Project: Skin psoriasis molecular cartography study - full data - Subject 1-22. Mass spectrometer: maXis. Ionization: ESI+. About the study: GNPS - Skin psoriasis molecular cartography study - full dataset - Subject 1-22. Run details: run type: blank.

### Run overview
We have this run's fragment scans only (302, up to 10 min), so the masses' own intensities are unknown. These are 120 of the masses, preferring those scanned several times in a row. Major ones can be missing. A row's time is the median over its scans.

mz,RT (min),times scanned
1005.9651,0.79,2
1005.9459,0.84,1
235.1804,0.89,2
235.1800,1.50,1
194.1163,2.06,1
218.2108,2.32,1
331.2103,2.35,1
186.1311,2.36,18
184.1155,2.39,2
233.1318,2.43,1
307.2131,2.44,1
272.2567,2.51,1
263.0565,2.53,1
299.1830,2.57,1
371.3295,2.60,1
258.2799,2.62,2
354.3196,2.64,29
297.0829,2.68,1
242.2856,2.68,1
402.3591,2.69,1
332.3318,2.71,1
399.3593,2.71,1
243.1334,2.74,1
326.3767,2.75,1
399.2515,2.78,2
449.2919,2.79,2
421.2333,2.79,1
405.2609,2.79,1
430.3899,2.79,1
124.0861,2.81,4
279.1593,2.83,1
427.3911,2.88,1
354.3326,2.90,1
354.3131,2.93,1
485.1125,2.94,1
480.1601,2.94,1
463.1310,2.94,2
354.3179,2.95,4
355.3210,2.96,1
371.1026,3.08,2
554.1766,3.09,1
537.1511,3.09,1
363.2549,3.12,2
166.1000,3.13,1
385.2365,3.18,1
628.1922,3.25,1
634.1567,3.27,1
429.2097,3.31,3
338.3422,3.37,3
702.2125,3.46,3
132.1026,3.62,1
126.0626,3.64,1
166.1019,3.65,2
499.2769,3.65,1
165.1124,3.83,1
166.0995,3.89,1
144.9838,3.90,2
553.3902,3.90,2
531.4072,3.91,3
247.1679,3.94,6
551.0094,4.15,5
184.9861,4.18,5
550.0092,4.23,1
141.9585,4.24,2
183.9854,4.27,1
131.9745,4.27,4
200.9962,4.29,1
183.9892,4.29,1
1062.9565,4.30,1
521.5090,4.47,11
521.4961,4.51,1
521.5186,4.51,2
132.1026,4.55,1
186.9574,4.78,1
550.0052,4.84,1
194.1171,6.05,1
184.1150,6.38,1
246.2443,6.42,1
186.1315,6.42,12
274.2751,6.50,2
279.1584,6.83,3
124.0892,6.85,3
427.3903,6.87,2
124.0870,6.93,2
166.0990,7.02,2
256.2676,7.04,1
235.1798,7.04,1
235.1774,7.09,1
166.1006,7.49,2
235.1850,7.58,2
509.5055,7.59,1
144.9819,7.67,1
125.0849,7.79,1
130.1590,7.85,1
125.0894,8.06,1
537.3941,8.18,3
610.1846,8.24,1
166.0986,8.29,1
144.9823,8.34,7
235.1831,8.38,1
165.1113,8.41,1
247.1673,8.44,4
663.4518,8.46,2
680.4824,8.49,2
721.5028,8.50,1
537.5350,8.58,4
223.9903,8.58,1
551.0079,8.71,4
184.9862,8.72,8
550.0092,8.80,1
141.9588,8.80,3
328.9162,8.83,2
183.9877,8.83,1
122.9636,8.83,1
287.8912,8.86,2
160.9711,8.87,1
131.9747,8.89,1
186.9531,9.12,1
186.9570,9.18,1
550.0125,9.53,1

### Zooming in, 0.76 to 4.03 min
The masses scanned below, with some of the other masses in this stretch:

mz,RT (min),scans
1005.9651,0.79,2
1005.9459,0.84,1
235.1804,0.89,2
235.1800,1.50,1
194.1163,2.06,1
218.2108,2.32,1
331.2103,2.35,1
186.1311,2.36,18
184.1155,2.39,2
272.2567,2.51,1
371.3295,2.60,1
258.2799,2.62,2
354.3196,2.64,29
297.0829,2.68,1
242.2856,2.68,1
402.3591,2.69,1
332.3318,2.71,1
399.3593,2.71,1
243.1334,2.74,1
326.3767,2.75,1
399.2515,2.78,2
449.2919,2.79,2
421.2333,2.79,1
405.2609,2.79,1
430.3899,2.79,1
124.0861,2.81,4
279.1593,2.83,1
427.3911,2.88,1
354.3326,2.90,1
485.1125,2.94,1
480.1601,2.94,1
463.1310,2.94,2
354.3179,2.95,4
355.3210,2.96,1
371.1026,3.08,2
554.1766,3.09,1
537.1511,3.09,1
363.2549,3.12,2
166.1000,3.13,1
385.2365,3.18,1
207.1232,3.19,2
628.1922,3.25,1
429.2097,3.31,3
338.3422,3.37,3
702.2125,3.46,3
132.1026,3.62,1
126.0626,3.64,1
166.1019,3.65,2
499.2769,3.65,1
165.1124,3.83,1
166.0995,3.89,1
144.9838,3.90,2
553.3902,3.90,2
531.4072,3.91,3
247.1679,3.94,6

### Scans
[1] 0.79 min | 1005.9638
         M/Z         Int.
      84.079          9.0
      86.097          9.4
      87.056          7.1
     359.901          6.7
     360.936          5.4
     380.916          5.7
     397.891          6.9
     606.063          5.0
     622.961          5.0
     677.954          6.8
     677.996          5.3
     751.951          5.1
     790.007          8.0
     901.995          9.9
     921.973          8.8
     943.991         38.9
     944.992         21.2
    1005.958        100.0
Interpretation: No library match. No confident formula. Small ions: 87.056 C3H7N2O+, 86.097 C5H12N+. Possible markers: 86.097 (leucine or isoleucine immonium).

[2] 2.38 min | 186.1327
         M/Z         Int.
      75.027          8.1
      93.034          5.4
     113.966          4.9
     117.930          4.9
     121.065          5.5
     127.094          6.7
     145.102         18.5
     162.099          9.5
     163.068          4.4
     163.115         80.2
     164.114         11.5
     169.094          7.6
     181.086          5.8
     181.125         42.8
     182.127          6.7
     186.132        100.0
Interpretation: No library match. No confident formula.

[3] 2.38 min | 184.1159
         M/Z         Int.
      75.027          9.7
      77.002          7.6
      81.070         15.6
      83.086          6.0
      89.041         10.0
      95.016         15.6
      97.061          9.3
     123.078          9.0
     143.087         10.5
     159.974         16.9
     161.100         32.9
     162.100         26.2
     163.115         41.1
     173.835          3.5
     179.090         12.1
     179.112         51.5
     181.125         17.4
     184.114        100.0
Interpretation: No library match. No confident formula. Small ions: 83.086 C6H11+, 81.070 C6H9+.

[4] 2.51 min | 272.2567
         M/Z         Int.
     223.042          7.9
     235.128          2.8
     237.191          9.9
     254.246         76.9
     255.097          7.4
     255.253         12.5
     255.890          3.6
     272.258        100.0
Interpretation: Ion formula probably C16H34NO2+.
Peaks: m/z 272.258 C16H34NO2+ (precursor) | m/z 254.246 C16H32NO+ loss of H2O
Possible structures for C16H33NO2 [M+H]+ (probability): 3-dehydrohexadecasphinganine, CCCCCCCCCCCCCC(=O)C(N)CO (16%) | N-decyl-5-hydroxyhexanamide, CCCCCCCCCCNC(=O)CCCC(C)O (6%) | not listed (78%)

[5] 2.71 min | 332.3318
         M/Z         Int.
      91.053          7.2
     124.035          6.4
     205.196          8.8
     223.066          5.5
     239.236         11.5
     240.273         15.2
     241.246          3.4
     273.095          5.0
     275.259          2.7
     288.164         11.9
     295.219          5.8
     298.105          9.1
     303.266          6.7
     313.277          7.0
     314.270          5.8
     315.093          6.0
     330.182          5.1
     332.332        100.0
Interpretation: Ion formula C23H42N+; adduct and structure open.

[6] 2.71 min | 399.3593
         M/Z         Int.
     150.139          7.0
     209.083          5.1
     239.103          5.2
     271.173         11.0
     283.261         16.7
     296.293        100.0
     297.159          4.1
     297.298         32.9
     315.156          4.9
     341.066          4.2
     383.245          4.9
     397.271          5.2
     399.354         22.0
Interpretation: Likely pendecamaine, CCCCCCCCCCCCCCCC(=O)NCCC[N+](C)(C)CC(=O)[O-] or a close isomer (C23H46N2O3, [M+H]+). Class: Carboxylic acids and derivatives.
Peaks: m/z 399.354 C23H47N2O3+ (precursor) | m/z 296.293 C19H38NO+ loss of C4H9NO2 | m/z 283.261 C18H35O2+ loss of C5H12N2O

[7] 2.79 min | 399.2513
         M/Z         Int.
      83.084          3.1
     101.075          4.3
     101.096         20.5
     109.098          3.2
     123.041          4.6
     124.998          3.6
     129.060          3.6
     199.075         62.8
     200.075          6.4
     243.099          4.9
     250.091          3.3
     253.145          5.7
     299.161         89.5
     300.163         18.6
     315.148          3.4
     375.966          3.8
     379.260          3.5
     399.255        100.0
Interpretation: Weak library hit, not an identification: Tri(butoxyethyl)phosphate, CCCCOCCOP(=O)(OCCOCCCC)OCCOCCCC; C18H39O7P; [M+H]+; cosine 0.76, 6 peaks. Formula candidates: C17H39N2O6S+ 0.09.

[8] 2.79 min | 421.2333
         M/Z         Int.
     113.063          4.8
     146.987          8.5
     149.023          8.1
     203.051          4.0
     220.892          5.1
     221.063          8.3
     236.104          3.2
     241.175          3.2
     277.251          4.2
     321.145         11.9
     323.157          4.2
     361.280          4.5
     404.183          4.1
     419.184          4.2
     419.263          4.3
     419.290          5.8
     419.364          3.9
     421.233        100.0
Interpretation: [M+Na]+ of C18H39O7P; best candidate, uncertain: Tri(butoxyethyl)phosphate, CCCCOCCOP(=O)(OCCOCCCC)OCCOCCCC.

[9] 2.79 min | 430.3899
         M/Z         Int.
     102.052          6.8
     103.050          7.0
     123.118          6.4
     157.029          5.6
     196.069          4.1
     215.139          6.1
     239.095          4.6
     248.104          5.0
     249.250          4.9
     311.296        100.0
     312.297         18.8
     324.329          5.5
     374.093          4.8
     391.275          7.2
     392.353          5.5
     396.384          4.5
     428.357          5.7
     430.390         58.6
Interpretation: Ion formula probably C25H52NO4+.
Peaks: m/z 430.390 C25H52NO4+ (precursor) | m/z 311.296 C20H39O2+ loss of C5H13NO2 | m/z 123.118 C9H15+

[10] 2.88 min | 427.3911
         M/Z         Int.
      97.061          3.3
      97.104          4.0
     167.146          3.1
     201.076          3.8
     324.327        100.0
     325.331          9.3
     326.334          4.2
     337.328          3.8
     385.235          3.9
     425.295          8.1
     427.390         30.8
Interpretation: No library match. Formula candidates: C25H51N2O3+ 0.12.

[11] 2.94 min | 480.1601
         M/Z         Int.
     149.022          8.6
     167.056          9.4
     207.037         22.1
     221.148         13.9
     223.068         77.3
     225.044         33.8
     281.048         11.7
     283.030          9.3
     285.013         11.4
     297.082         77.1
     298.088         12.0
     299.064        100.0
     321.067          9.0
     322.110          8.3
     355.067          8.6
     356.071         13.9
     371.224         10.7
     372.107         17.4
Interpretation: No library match. No confident formula.

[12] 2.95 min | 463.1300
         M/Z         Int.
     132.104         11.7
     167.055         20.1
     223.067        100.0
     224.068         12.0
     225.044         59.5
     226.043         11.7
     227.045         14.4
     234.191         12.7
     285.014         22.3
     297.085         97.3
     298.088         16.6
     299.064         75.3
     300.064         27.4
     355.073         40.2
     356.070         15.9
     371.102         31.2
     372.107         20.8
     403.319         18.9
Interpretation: Likely siloxane background ion.

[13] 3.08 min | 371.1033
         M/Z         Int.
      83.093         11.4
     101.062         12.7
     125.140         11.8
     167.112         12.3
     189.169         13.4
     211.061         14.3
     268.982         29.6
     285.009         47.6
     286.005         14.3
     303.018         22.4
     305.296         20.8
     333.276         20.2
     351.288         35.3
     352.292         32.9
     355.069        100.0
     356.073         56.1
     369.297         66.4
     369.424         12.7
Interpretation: Likely siloxane background ion. A better scan would help confirm this.

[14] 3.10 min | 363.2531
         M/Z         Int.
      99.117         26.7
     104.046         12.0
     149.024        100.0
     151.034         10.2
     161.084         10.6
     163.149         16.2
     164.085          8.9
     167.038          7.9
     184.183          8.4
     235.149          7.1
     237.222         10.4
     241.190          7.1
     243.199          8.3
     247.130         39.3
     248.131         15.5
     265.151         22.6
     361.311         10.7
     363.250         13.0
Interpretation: [M+H]+ of C22H34O4; a weak lead is Diheptyl phthalate, CCCCCCCOC(=O)c1ccccc1C(=O)OCCCCCCC or something close to it.
Peaks: m/z 363.250 C22H35O4+ (precursor) | m/z 237.222 C16H29O+ loss of C6H6O3 | m/z 163.149 C12H19+ | m/z 149.024 C8H5O3+ | m/z 99.117 C7H15+
Possible structures for C22H34O4 [M+H]+ (probability): Diheptyl phthalate, CCCCCCCOC(=O)c1ccccc1C(=O)OCCCCCCC (18%) | Diisoheptyl phthalate, CC(C)CCCCOC(=O)c1ccccc1C(=O)OCCCCC(C)C (11%) | bis(4-methylhexyl) benzene-1,2-dicarboxylate, CCC(C)CCCOC(=O)c1ccccc1C(=O)OCCCC(C)CC (5%) | not listed (66%)

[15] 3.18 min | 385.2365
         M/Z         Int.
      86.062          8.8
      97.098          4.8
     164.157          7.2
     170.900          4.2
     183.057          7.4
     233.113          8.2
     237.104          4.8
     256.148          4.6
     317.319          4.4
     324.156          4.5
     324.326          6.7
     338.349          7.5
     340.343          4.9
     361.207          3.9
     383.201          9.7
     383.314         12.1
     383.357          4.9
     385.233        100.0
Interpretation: Appears at about the same time as scan 14, and together they fit one molecule, C22H34O4, as [M+H]+ there and [M+Na]+ here. The ion is then C22H34NaO4+.

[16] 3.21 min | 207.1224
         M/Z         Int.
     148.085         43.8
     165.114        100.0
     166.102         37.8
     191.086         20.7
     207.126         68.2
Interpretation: Ion formula probably C10H15N4O+. A better scan would help confirm this.

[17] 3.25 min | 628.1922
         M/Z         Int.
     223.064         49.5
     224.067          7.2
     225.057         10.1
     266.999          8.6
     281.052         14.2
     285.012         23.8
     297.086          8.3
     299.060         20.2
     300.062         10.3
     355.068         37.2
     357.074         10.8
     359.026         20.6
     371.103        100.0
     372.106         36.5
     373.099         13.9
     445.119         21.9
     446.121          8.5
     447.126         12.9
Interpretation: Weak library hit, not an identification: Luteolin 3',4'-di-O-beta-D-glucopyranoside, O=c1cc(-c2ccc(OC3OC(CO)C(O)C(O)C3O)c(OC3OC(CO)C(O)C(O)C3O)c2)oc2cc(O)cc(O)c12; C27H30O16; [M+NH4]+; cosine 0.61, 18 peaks. No confident formula.

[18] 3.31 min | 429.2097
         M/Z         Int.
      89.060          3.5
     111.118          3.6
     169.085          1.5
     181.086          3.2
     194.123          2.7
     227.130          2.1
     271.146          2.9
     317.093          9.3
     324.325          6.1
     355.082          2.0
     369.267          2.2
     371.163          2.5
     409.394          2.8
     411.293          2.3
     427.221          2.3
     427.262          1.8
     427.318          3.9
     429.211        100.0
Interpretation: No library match. No confident formula. Small ions: 111.118 C8H15+, 89.060 C4H9O2+. Possible markers: 89.060 (polyethylene glycol unit).

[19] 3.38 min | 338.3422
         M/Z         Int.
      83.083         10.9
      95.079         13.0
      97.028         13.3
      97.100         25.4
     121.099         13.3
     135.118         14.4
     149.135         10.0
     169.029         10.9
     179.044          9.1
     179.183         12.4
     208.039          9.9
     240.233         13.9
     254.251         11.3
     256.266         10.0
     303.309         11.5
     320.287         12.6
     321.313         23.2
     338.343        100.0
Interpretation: Ion formula probably C22H44NO+.

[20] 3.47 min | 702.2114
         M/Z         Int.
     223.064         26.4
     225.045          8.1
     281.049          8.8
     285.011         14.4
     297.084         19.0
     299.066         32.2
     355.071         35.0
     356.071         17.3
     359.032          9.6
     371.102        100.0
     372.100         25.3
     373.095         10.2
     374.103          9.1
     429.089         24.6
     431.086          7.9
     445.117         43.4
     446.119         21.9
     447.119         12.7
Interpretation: Likely siloxane background ion.

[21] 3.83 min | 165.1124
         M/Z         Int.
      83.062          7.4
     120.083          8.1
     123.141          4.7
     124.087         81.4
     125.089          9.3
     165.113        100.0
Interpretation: Ion formula probably C8H13N4+. A better scan would help confirm this.
Peaks: m/z 165.113 C8H13N4+ (precursor) | m/z 124.087 C6H10N3+ loss of C2H3N

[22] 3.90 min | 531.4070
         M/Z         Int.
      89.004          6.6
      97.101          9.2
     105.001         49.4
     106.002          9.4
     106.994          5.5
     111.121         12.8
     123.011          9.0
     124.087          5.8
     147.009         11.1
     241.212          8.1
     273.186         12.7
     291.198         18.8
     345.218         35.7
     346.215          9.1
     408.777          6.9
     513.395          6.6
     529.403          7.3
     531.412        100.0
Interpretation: [M+H]+ of C30H58O5S; a weak lead is CCCCCCCCCCCCOC(=O)CCSCCC(=O)OCCCCCCC(O)CCCCC or something close to it.

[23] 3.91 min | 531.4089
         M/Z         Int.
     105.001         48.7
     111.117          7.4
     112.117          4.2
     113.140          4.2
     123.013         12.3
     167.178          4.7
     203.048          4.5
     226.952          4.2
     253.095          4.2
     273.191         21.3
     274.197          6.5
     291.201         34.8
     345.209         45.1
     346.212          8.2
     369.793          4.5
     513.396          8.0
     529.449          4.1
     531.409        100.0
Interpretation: [M+H]+ of C30H58O5S; a weak lead is CCCCCCCCCCCCOC(=O)CCSCCC(=O)OCCCCCCC(O)CCCCC or something close to it. A better scan would help confirm this.
Peaks: m/z 531.409 C30H59O5S+ (precursor) | m/z 513.396 C30H57O4S+ loss of H2O | m/z 345.209 C18H33O4S+ loss of C12H26O | m/z 167.178 C12H23+ | m/z 111.117 C8H15+ | m/z 105.001 C3H5O2S+

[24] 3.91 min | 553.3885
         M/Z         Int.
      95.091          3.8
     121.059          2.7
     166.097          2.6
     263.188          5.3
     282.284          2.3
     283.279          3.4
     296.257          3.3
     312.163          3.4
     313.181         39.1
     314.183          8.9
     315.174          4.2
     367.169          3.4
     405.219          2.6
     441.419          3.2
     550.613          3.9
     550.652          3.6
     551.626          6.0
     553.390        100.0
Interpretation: Elutes with scan 22, and the two masses fit one molecule, C30H58O5S, as [M+H]+ there and [M+Na]+ here. [M+Na]+ of C30H58O5S; a weak lead is CCCCCCCCCCCCOC(=O)CCSCCC(=O)OCCCCCCC(O)CCCCC or something close to it. This ion alone may not settle the call.

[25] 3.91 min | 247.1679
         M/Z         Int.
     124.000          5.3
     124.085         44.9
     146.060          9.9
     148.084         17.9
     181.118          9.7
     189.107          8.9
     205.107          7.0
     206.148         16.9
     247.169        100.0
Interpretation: Ion formula probably C16H23O2+. A better scan would help confirm this.

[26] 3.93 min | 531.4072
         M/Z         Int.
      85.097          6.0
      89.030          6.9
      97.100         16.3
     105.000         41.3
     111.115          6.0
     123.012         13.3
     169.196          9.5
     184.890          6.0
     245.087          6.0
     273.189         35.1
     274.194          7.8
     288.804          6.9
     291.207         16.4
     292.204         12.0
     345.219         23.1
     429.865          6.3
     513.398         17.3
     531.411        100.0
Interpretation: Likely CCCCCCCCCCCCOC(=O)CCSCCC(=O)OCCCCCCC(O)CCCCC or a close isomer (C30H58O5S, [M+H]+).

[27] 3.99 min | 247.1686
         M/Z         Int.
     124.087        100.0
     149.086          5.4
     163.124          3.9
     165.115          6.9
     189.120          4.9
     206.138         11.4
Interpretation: Possibly a dimer of the ion at 124.087. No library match. Formula candidates: C16H23O2+ 0.51; C11H24ClN4+ 0.09.

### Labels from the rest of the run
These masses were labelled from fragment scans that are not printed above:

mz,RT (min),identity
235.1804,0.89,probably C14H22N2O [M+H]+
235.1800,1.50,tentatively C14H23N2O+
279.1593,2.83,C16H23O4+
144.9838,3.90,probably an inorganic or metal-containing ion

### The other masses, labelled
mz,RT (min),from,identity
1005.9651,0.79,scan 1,unassigned
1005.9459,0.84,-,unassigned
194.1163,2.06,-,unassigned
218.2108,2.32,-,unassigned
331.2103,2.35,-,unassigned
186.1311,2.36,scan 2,unassigned
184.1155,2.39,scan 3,unassigned
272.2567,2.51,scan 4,tentatively C16H34NO2+
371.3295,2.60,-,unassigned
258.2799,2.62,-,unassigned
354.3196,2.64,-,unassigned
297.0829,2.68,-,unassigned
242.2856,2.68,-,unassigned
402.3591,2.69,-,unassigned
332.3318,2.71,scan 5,probably C23H42N+
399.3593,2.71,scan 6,"likely pendecamaine or an isomer, C23H46N2O3 [M+H]+, usually a lab contaminant"
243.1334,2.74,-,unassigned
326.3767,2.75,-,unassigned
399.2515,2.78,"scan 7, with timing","probably [M+H]+ of the molecule that gives 421.2333 (tentatively Tri(butoxyethyl)phosphate), usually a lab contaminant"
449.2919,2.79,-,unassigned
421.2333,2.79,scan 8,"tentatively Tri(butoxyethyl)phosphate, C18H39O7P [M+Na]+, usually a lab contaminant"
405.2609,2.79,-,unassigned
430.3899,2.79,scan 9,tentatively C25H52NO4+
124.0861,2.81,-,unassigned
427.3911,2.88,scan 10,unassigned
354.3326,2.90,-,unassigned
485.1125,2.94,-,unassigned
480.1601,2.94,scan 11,unassigned
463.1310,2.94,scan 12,probably a siloxane background ion
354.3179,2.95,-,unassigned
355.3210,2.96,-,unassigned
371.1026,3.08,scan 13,probably a siloxane background ion
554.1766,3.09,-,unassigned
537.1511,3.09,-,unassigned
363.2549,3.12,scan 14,"tentatively Diheptyl phthalate or an isomer, C22H34O4 [M+H]+, usually a lab contaminant"
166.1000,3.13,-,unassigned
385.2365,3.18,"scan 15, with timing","probably [M+Na]+ of the molecule that gives 363.2549 (tentatively Diheptyl phthalate or an isomer), usually a lab contaminant"
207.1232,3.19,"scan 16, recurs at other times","tentatively C10H15N4O+ (perhaps background, or a peak's tail)"
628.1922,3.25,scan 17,unassigned
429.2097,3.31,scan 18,unassigned
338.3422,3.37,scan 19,tentatively C22H44NO+
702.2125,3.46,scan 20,probably a siloxane background ion
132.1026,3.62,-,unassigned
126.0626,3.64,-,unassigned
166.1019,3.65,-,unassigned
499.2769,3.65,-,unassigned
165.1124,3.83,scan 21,tentatively C8H13N4+
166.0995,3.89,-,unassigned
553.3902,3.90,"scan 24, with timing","probably [M+Na]+ of the molecule that gives 531.4072 (likely CCCCCCCCCCCCOC(=O)CCSCCC(=O)OCCCCCCC(O)CCCCC or an isomer), usually a lab contaminant"
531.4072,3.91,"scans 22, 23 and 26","likely CCCCCCCCCCCCOC(=O)CCSCCC(=O)OCCCCCCC(O)CCCCC or an isomer, C30H58O5S [M+H]+, usually a lab contaminant"
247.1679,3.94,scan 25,tentatively C16H23O2+

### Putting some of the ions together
- At 2.79 min, 2 masses probably come from one molecule, tentatively Tri(butoxyethyl)phosphate (C18H39O7P), usually a lab contaminant: 421.2333 [M+Na]+ and 399.2515 [M+H]+.
- At 3.12 min, 2 masses probably come from one molecule, tentatively Diheptyl phthalate or an isomer (C22H34O4), usually a lab contaminant: 363.2549 [M+H]+ and 385.2365 [M+Na]+.
- At 3.91 min, 2 masses probably come from one molecule, likely CCCCCCCCCCCCOC(=O)CCSCCC(=O)OCCCCCCC(O)CCCCC or an isomer (C30H58O5S), usually a lab contaminant: 531.4072 [M+H]+ and 553.3902 [M+Na]+.